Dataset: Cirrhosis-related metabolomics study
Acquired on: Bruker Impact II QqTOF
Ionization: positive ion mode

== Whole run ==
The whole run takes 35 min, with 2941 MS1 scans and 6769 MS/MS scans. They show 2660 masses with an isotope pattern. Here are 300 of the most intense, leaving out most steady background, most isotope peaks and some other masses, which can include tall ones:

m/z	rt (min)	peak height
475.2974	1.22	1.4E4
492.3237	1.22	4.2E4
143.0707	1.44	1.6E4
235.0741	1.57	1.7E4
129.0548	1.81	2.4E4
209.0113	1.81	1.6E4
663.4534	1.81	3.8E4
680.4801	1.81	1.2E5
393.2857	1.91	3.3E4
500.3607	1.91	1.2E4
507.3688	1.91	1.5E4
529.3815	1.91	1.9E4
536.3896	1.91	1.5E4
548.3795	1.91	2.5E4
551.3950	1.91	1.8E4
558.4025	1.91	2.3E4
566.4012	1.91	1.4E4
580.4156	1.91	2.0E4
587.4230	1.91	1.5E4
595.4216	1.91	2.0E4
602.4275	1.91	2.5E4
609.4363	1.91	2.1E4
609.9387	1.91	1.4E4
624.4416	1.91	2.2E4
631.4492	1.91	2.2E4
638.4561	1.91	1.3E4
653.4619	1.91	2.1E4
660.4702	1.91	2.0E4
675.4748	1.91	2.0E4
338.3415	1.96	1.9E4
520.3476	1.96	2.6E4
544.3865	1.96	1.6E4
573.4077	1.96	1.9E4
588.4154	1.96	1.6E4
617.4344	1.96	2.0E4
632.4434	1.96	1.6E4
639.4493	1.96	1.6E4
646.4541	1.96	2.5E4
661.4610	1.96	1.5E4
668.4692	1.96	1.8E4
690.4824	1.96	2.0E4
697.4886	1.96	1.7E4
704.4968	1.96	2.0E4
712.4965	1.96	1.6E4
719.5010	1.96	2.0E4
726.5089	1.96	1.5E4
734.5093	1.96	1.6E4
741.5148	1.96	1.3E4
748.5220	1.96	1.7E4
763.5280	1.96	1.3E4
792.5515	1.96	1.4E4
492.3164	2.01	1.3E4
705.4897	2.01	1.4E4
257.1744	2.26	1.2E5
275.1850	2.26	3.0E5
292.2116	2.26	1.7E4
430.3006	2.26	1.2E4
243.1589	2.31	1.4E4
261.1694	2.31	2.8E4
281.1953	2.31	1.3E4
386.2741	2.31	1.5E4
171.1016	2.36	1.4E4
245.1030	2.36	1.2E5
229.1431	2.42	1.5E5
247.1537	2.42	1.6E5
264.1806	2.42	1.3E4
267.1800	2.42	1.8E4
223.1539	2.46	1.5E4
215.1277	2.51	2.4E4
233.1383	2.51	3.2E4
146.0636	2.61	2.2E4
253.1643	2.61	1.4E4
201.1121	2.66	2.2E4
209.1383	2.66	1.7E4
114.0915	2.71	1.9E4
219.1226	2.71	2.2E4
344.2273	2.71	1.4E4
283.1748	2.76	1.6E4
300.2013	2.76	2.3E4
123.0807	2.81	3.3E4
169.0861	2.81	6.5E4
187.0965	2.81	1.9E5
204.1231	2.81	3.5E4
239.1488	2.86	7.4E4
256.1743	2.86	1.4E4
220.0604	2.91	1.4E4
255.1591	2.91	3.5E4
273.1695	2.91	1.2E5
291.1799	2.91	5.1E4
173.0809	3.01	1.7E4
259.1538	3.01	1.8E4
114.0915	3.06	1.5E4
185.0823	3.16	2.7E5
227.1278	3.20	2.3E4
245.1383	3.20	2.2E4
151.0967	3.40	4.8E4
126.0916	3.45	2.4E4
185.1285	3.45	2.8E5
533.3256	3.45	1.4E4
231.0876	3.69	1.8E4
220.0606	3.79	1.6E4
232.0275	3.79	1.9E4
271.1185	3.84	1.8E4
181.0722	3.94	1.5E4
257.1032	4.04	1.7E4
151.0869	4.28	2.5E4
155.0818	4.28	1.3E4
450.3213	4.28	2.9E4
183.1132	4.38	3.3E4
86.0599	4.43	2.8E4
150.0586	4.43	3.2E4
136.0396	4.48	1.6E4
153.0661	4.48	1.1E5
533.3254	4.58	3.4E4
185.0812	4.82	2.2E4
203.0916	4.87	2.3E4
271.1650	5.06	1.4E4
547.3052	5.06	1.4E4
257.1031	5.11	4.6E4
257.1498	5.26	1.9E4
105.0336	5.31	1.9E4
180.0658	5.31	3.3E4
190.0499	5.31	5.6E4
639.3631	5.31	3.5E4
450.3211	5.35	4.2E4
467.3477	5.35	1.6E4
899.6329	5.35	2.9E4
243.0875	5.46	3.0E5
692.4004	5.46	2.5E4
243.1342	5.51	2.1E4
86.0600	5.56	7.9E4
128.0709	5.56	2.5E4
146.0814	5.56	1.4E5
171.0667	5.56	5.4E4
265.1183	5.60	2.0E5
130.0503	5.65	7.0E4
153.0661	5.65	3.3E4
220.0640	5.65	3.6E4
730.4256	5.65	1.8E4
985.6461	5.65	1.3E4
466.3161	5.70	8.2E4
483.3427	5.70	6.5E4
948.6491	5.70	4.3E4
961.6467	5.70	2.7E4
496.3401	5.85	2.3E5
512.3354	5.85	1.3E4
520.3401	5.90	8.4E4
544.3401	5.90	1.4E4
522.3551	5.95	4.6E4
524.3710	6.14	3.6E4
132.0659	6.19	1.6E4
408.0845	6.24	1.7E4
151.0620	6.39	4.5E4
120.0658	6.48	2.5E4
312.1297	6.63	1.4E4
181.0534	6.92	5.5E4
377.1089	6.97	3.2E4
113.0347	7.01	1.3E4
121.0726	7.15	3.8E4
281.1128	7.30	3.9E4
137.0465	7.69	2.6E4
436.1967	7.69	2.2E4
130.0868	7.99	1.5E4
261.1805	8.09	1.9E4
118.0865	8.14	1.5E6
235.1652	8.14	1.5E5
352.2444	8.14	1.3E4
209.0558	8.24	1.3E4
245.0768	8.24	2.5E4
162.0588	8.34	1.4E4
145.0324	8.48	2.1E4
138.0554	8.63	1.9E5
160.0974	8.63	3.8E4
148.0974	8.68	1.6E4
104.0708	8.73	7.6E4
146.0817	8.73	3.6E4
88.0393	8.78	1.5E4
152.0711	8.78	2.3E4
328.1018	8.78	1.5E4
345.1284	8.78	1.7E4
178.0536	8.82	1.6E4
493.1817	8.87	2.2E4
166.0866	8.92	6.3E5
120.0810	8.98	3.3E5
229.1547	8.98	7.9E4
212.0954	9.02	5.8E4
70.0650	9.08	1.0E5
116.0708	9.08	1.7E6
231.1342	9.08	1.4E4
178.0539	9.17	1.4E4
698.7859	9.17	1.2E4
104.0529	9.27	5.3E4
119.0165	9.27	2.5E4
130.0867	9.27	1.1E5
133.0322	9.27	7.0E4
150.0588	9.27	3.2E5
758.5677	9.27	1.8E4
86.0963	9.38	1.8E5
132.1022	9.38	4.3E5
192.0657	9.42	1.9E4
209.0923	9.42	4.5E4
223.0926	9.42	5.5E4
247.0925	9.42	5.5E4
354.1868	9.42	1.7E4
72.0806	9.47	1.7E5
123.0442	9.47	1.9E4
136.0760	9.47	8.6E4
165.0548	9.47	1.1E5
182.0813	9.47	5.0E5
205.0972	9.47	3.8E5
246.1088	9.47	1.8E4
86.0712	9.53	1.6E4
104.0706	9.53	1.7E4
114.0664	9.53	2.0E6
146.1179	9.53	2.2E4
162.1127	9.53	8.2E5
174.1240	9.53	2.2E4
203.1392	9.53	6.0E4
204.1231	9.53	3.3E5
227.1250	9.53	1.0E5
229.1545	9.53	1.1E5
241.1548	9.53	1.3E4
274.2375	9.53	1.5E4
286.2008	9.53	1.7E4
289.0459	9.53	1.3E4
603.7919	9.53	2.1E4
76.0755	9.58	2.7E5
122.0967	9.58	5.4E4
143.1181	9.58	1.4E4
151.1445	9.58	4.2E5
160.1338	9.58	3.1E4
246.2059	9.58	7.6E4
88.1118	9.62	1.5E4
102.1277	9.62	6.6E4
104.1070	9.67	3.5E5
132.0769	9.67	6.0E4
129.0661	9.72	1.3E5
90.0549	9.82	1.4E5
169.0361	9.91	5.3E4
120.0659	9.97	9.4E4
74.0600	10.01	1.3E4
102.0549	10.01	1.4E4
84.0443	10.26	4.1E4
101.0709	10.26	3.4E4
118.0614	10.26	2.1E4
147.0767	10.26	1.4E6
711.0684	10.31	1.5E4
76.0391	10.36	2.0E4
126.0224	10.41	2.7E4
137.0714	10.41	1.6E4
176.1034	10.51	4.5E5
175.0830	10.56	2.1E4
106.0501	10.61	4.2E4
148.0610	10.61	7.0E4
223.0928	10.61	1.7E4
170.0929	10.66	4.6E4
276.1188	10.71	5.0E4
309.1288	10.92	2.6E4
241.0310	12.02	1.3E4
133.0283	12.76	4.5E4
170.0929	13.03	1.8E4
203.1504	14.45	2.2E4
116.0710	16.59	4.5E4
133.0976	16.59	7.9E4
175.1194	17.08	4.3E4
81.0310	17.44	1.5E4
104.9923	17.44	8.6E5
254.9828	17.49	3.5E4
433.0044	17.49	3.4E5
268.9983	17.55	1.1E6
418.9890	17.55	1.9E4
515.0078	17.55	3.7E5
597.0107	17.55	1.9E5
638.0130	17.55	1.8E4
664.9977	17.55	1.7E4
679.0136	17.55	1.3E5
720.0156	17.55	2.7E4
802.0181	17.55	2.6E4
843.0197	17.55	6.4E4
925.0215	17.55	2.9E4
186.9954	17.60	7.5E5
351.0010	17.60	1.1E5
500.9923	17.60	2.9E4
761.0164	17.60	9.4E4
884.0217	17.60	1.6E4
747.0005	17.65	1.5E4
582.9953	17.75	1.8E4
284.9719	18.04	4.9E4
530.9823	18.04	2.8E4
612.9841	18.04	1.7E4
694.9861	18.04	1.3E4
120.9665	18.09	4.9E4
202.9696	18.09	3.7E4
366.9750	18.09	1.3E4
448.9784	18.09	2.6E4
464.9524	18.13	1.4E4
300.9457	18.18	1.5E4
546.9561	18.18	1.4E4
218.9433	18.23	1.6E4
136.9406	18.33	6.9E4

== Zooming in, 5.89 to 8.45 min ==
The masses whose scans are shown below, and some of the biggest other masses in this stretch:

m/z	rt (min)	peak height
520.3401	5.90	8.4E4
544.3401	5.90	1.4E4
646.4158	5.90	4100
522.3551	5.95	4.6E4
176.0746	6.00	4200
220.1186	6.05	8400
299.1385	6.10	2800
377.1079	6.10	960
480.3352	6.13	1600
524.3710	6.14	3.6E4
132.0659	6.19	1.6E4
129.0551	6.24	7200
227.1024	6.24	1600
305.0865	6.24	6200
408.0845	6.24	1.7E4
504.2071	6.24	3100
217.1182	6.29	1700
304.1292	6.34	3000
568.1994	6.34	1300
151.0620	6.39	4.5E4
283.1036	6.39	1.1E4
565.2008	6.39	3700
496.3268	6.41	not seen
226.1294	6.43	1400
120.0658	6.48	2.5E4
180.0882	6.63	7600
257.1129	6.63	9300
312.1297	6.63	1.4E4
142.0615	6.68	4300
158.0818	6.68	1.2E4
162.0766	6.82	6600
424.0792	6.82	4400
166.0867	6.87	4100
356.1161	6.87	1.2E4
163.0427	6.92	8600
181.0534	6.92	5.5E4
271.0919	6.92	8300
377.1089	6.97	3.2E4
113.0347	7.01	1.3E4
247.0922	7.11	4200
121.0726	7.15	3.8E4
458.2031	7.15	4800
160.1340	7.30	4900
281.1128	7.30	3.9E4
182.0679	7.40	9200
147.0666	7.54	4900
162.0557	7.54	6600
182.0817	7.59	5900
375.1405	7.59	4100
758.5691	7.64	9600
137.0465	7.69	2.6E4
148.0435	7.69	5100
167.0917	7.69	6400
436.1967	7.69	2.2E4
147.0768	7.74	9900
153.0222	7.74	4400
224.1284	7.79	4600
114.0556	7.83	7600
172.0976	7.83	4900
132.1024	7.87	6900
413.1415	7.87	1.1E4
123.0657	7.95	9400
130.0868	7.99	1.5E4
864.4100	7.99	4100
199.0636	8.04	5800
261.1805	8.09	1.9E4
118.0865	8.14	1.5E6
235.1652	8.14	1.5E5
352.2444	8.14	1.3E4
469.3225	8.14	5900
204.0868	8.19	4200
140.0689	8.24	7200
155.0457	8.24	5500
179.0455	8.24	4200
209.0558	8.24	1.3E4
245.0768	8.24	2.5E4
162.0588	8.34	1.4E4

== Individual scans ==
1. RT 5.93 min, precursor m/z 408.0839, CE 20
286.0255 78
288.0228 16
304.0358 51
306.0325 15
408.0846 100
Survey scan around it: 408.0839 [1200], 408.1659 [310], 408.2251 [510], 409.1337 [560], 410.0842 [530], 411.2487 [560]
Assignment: C19H19ClNO7+; most likely C19H18ClNO7 as [M+H]+. No structure assigned. (p = 0.85).
Possible structures for C19H18ClNO7 [M+H]+ (probability):
- CCOC(=O)c1c(COCC(=O)O)nc(C)c(C(=O)O)c1-c1ccccc1Cl (0.45)
- other (0.55)

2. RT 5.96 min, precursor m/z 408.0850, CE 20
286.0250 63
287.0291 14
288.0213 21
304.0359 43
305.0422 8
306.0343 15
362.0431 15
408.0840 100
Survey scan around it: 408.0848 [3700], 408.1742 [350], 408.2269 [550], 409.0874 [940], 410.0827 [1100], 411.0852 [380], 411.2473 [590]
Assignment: C19H19ClNO7+; most likely C19H18ClNO7 as [M+H]+. No structure assigned. (p = 0.97). Likely class: Benzene and substituted derivatives.
Possible structures for C19H18ClNO7 [M+H]+ (probability):
- CCOC(=O)c1c(COCC(=O)O)nc(C)c(C(=O)O)c1-c1ccccc1Cl (0.49)
- CCOC(=O)c1c(C)nc(CO)c(C(=O)OCC(=O)O)c1-c1ccccc1Cl (in silico) (0.03)
- other (0.48)

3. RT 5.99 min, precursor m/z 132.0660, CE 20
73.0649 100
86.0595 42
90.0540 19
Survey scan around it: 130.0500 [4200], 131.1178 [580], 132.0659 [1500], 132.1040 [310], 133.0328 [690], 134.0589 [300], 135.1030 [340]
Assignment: Peaks explained: 90.0540 C3H8NO2+, 86.0595 C4H8NO+, 73.0649 C4H9O+. C5H10NO3+; most likely C5H9NO3 as [M+H]+. No structure assigned. (p = 0.96).
Possible structures for C5H9NO3 [M+H]+ (probability):
- N-acetylalanine, CC(=O)NC(C)C(=O)O (0.18)
- 4-hydroxybut-2-enyl carbamate, NC(=O)OCC=CCO (0.06)
- 4-hydroxyproline, O=C(O)C1CC(O)CN1 (0.06)
- other (0.70)

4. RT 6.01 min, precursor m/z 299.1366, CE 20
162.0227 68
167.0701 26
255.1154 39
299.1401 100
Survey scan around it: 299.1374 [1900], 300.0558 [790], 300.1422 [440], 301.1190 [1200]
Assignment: Best ion formula, uncertain: C17H19N2O3+. This scan alone may not settle the call. (p = 0.88)

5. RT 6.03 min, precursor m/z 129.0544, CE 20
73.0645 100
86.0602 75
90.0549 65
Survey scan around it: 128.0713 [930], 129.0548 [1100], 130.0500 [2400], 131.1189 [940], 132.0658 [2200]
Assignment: Best ion formula, uncertain: C6H9O3+. Some main peaks are unassigned, so the spectrum may be mixed.

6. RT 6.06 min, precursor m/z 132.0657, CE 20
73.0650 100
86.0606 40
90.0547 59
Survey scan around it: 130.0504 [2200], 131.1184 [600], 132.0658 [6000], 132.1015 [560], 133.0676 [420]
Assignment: Assigned ions: 90.0547 C3H8NO2+, 86.0606 C4H8NO+, 73.0650 C4H9O+. C5H10NO3+; most likely C5H9NO3 as [M+H]+. No structure assigned. (p = 0.95). Likely class: Carboxylic acids and derivatives.
Possible structures for C5H9NO3 [M+H]+ (probability):
- N-acetylalanine, CC(=O)NC(C)C(=O)O (0.18)
- 4-hydroxybut-2-enyl carbamate, NC(=O)OCC=CCO (0.06)
- 4-hydroxyproline, O=C(O)C1CC(O)CN1 (0.06)
- other (0.70)

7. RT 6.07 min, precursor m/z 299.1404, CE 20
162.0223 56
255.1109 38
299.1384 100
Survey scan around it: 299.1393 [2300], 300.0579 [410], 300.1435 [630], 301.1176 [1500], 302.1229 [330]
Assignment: Best ion formula, uncertain: C17H19N2O3+. This scan alone may not settle the call. (p = 0.88)

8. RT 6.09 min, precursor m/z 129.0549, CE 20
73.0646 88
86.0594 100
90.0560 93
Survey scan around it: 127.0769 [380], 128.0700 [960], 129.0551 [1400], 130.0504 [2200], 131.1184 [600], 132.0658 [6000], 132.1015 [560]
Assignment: Best ion formula, uncertain: C6H9O3+. Some main peaks are unassigned, so the spectrum may be mixed.

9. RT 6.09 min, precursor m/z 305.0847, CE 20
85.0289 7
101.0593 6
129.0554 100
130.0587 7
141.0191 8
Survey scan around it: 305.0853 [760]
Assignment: C12H17O9+; most likely C12H16O9 as [M+H]+. No structure assigned. (p = 0.96).
Possible structures for C12H16O9 [M+H]+ (probability):
- CC1=C(OC2OC(C(=O)O)C(O)C(O)C2O)C(=O)C(C)O1 (in silico) (0.16)
- other (0.84)

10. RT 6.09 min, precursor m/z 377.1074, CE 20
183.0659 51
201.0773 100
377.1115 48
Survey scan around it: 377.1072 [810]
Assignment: C16H17N4O7+; most likely C16H16N4O7 as [M+H]+. No structure assigned. (p = 0.82).
Possible structures for C16H16N4O7 [M+H]+ (probability):
- O=C(O)C1OC(OCc2nnc3c4ccccc4cnn23)C(O)C(O)C1O (in silico) (0.21)
- other (0.79)

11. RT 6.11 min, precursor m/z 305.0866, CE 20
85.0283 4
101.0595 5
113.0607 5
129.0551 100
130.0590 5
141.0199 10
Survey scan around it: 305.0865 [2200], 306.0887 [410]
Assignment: C12H17O9+; most likely C12H16O9 as [M+H]+. No structure assigned. (p = 0.95). Likely class: Organooxygen compounds.
Possible structures for C12H16O9 [M+H]+ (probability):
- CC1=C(OC2OC(C(=O)O)C(O)C(O)C2O)C(=O)C(C)O1 (in silico) (0.16)
- other (0.84)

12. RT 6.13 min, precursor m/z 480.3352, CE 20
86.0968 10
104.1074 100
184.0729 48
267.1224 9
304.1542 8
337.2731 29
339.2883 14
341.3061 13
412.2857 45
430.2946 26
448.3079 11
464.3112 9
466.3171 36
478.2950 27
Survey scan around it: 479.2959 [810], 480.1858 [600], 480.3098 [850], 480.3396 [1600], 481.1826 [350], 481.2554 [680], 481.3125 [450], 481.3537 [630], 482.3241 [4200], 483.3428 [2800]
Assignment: Precursor loses CH4O to 448.3079. Small ions: 104.1074 C5H14NO+, 86.0968 C5H12N+. Commonly read as 104.1074 (choline), though other structures fit.

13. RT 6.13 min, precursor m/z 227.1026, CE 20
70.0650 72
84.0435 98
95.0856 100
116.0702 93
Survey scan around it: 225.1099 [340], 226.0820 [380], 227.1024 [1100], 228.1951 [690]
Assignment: Peaks explained: 116.0702 C5H10NO2+, 95.0856 C7H11+, 84.0435 C4H6NO+, 70.0650 C4H8N+. The ion is C10H15N2O4+. (p = 1.00). Likely class: Carboxylic acids and derivatives.
Possible structures (probability):
- PyroGlu-Pro, O=C1CCC(C(=O)N2CCCC2C(=O)O)N1 as [M+H]+ (0.07)
- Glu-Pro, NC(CCC(=O)O)C(=O)N1CCCC1C(=O)O as [M+H-H2O]+ (0.04)
- other (0.89)

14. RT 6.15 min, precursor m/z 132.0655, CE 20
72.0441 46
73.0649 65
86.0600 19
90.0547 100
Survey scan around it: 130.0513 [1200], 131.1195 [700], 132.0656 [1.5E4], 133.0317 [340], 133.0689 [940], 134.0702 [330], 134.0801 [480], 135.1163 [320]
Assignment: C5H10NO3+; most likely C5H9NO3 as [M+H]+. No structure assigned. (p = 0.96). Likely class: Carboxylic acids and derivatives.
Possible structures for C5H9NO3 [M+H]+ (probability):
- N-Acetyl-beta-alanine, CC(=O)NCCC(=O)O (0.08)
- N-acetylalanine, CC(=O)NC(C)C(=O)O (0.04)
- other (0.88)

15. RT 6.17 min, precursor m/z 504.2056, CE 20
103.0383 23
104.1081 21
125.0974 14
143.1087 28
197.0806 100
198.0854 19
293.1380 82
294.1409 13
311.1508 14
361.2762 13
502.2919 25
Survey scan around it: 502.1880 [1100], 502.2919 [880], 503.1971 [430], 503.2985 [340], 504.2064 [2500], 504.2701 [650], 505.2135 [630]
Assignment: Small ions: 143.1087 C8H15O2+, 104.1081 C5H14NO+, 103.0383 C4H7O3+. Commonly read as 104.1081 (choline), though other structures fit.

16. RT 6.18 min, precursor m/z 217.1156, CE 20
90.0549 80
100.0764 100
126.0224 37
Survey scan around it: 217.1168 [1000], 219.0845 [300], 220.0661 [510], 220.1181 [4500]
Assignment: Likely 2,5-Bis(acetylamino)pentanoic acid, CC(=O)NCCCC(NC(C)=O)C(=O)O (C9H16N2O4, [M+H]+). This scan alone may not settle the call. (p = 0.87).
Possible structures for C9H16N2O4 [M+H]+ (probability):
- 2,5-Bis(acetylamino)pentanoic acid, CC(=O)NCCCC(NC(C)=O)C(=O)O (0.87)
- other (0.13)

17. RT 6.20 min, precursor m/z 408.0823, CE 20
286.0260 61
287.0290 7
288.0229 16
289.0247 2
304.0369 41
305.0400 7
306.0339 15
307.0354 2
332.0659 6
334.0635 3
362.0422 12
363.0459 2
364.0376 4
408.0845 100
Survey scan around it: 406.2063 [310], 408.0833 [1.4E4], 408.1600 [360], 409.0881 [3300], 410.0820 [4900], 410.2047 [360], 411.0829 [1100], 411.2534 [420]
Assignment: C19H19ClNO7+; most likely C19H18ClNO7 as [M+H]+. No structure assigned. (p = 0.97).
Possible structures for C19H18ClNO7 [M+H]+ (probability):
- CCOC(=O)c1c(COCC(=O)O)nc(C)c(C(=O)O)c1-c1ccccc1Cl (0.49)
- CCOC(=O)c1c(C)nc(CO)c(C(=O)OCC(=O)O)c1-c1ccccc1Cl (in silico) (0.03)
- other (0.48)

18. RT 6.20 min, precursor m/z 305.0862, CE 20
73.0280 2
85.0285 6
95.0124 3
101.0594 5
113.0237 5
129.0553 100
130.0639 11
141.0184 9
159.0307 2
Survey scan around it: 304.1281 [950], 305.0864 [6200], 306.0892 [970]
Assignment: C12H17O9+; most likely C12H16O9 as [M+H]+. No structure assigned. (p = 0.95). Likely class: Organooxygen compounds.
Possible structures for C12H16O9 [M+H]+ (probability):
- CC1=C(OC2OC(C(=O)O)C(O)C(O)C2O)C(=O)C(C)O1 (in silico) (0.16)
- other (0.84)

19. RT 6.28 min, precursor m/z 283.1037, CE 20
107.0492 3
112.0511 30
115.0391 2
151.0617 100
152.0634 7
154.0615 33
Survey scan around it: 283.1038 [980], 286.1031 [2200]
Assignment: C11H15N4O5+; most likely C11H14N4O5 as [M+H]+. No structure assigned. (p = 0.97).
Possible structures for C11H14N4O5 [M+H]+ (probability):
- 6-O-methylinosine, COc1ncnc2c1ncn2C1OC(CO)C(O)C1O (0.10)
- 1-Methylinosine, Cn1cnc2c(ncn2C2OC(CO)C(O)C2O)c1=O (0.09)
- other (0.81)

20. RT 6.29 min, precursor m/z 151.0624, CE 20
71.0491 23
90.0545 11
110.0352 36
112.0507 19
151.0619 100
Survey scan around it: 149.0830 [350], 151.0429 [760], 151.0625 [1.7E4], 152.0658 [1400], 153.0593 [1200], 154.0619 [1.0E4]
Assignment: Assigned product ions: 112.0507 C4H6N3O+, 110.0352 C4H4N3O+. Best ion formula, uncertain: C6H7N4O+. (p = 0.61)

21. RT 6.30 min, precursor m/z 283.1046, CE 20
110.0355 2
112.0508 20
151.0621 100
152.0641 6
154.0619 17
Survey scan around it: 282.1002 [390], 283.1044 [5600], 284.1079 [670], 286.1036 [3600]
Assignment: C11H15N4O5+; most likely C11H14N4O5 as [M+H]+. No structure assigned. (p = 0.97).
Possible structures for C11H14N4O5 [M+H]+ (probability):
- 6-O-methylinosine, COc1ncnc2c1ncn2C1OC(CO)C(O)C1O (0.10)
- 1-Methylinosine, Cn1cnc2c(ncn2C2OC(CO)C(O)C2O)c1=O (0.09)
- other (0.81)

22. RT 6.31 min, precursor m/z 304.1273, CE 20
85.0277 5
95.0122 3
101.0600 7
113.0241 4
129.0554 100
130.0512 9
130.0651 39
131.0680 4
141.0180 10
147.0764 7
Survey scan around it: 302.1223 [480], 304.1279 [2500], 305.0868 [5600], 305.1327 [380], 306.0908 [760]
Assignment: [M+H]+ of C15H17N3O4; best candidate, uncertain: indol-3-ylacetylglutamine, NC(=O)CCC(NC(=O)Cc1c[nH]c2ccccc12)C(=O)O. This scan alone may not settle the call. (p = 0.61).
Possible structures for C15H17N3O4 [M+H]+ (probability):
- indol-3-ylacetylglutamine, NC(=O)CCC(NC(=O)Cc1c[nH]c2ccccc12)C(=O)O (0.61)
- other (0.39)

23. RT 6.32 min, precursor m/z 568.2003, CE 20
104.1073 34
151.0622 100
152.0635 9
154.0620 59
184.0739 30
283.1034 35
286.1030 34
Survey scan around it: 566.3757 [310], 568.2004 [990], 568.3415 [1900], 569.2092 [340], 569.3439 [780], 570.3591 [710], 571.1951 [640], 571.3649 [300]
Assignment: Formula candidates: C26H34NO13+, score 0.20; C21H34N3O15+, score 0.11. Small ions: 104.1073 C5H14NO+. Commonly read as 104.1073 (choline), though other structures fit. The spectrum may be mixed.

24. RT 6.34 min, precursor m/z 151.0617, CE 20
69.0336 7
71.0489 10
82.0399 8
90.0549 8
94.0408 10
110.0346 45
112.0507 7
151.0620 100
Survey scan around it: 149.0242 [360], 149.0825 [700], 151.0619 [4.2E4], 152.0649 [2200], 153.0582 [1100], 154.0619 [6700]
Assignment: Best ion formula, uncertain: C6H7N4O+. (p = 0.61)

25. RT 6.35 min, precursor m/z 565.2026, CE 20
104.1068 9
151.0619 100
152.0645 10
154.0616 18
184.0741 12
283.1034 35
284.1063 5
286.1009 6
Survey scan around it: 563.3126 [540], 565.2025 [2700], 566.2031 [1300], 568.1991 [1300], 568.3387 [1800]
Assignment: Appears at about the same time as scan 19, and together they fit one molecule, C11H14N4O5, as [M+H]+ there and [2M+H]+ here. So this ion is probably C22H29N8O10+.

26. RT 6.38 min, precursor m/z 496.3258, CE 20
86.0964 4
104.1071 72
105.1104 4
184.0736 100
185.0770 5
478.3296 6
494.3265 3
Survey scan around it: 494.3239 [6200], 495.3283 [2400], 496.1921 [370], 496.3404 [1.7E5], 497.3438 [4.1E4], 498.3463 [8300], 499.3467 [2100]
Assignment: Formula candidates: C25H47NNaO7+, score 0.11. Small ions: 104.1071 C5H14NO+. Commonly read as 104.1071 (choline), though other structures fit.

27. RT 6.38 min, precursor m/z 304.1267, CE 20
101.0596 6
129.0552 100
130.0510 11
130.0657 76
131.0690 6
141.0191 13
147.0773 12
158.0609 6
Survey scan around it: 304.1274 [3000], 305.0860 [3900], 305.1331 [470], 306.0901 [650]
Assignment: [M+H]+ of C15H17N3O4; best candidate, uncertain: indol-3-ylacetylglutamine, NC(=O)CCC(NC(=O)Cc1c[nH]c2ccccc12)C(=O)O. (p = 0.57). Likely class: Carboxylic acids and derivatives. This scan alone may not settle the call.
Possible structures for C15H17N3O4 [M+H]+ (probability):
- indol-3-ylacetylglutamine, NC(=O)CCC(NC(=O)Cc1c[nH]c2ccccc12)C(=O)O (0.57)
- other (0.43)

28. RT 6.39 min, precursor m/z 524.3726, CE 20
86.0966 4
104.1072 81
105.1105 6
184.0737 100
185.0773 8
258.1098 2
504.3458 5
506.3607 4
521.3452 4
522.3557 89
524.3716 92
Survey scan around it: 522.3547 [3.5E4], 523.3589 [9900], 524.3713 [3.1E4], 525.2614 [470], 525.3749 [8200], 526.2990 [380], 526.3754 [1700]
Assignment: Fragments are those of a lysophosphatidylcholine. Mass fits LPC 18:0, C26H54NO7P, as [M+H]+.

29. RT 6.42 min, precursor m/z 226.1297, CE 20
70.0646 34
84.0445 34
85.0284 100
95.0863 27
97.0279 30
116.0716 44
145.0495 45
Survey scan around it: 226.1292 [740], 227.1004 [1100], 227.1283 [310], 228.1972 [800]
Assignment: Best ion formula, uncertain: C8H20NO6+. (p = 0.52)

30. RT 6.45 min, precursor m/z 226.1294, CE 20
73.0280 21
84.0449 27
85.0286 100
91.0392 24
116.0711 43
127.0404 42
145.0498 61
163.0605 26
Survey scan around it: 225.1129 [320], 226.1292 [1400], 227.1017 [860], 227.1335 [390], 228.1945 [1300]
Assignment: Unassigned.

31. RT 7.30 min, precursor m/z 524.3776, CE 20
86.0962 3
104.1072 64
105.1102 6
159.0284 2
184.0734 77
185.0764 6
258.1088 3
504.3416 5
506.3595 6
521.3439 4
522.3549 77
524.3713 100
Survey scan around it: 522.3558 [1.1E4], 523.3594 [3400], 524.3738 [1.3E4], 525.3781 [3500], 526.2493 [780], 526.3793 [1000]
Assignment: The ion is C26H55NO7P+. (p = 1.00)

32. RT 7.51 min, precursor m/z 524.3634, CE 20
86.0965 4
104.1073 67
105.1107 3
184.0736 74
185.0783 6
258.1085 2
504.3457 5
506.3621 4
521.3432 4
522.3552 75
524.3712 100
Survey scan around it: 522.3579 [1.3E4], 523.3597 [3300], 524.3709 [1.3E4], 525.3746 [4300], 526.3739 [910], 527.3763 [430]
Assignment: Best ion formula, uncertain: C26H53NO7P+. The selected precursor is its M+2 isotope peak. (p = 0.76)

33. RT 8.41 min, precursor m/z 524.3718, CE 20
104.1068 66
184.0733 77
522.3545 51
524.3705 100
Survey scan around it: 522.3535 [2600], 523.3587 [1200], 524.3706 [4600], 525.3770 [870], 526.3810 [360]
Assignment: The ion is C26H55NO7P+. (p = 1.00)

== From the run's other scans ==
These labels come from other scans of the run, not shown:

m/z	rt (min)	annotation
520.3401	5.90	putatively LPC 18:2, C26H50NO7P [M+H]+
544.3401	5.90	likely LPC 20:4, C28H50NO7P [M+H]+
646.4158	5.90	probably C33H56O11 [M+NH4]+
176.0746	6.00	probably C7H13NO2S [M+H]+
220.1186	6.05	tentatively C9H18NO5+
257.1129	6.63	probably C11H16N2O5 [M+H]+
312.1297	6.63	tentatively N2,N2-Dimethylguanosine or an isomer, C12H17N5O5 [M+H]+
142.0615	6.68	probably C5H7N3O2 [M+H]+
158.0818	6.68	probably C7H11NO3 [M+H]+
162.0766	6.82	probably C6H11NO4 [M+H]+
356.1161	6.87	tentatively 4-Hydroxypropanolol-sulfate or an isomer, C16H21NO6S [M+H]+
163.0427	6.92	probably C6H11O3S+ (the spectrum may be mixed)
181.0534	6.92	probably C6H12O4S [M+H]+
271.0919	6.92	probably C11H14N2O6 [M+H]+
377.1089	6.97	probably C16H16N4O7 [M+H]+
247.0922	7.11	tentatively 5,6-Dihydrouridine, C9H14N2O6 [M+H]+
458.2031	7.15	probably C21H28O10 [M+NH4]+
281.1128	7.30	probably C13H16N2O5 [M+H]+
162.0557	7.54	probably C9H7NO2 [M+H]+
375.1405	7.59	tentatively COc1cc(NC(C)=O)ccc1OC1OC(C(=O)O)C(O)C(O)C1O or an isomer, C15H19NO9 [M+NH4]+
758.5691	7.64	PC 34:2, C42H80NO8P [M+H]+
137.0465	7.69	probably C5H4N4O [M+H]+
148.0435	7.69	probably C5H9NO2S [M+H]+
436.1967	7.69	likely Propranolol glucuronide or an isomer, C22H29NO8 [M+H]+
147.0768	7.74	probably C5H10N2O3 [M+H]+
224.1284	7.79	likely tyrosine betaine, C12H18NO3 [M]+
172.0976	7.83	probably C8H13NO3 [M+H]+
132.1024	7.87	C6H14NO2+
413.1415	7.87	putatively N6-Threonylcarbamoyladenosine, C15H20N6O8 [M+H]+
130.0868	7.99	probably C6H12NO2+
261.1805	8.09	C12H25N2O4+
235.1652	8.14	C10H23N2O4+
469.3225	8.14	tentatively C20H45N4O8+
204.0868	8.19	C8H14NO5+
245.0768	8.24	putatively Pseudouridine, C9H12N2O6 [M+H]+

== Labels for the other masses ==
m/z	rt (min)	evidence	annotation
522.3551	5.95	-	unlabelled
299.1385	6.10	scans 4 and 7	tentatively C17H19N2O3+
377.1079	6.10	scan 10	probably C16H16N4O7 [M+H]+
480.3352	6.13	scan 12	unlabelled
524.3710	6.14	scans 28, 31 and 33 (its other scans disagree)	LPC 18:0, C26H54NO7P [M+H]+
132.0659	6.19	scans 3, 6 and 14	probably C5H9NO3 [M+H]+
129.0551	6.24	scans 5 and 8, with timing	C6H9O3+, probably an in-source fragment of the molecule that gives 305.0865 (C12H16O9)
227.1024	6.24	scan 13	C10H15N2O4+
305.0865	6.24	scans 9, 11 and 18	probably C12H16O9 [M+H]+
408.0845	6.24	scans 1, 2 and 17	probably C19H18ClNO7 [M+H]+
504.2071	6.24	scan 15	unlabelled
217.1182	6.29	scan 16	likely 2,5-Bis(acetylamino)pentanoic acid, C9H16N2O4 [M+H]+
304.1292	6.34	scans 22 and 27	tentatively indol-3-ylacetylglutamine, C15H17N3O4 [M+H]+
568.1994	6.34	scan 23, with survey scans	probably an isotope peak of 565.2008
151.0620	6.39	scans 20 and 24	tentatively C6H7N4O+
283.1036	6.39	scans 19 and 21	probably C11H14N4O5 [M+H]+
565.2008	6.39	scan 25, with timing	probably [2M+H]+ of the molecule that gives 283.1036 (C11H14N4O5)
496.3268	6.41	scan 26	unlabelled
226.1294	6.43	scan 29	tentatively C8H20NO6+
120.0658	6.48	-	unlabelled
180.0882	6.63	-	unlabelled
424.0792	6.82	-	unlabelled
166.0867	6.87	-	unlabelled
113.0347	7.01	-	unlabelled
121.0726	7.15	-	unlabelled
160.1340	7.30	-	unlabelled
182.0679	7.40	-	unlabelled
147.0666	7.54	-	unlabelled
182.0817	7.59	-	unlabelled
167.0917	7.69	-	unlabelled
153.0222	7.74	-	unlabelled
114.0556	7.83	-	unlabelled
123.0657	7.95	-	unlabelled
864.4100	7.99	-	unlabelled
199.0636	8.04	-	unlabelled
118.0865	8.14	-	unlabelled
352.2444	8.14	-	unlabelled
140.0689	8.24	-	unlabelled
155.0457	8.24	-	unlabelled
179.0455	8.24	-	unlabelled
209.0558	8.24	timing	probably [M+H-2H2O]+ of the molecule that gives 245.0768 (putatively Pseudouridine)
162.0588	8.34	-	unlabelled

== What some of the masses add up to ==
- At 6.24 min, 2 masses probably come from one molecule, C12H16O9: 305.0865 [M+H]+ and 129.0551 fragment.
- At 6.39 min, 2 masses probably come from one molecule, C11H14N4O5: 283.1036 [M+H]+ and 565.2008 [2M+H]+.
- At 8.24 min, 2 masses probably come from one molecule, putatively Pseudouridine (C9H12N2O6): 245.0768 [M+H]+ and 209.0558 [M+H-2H2O]+.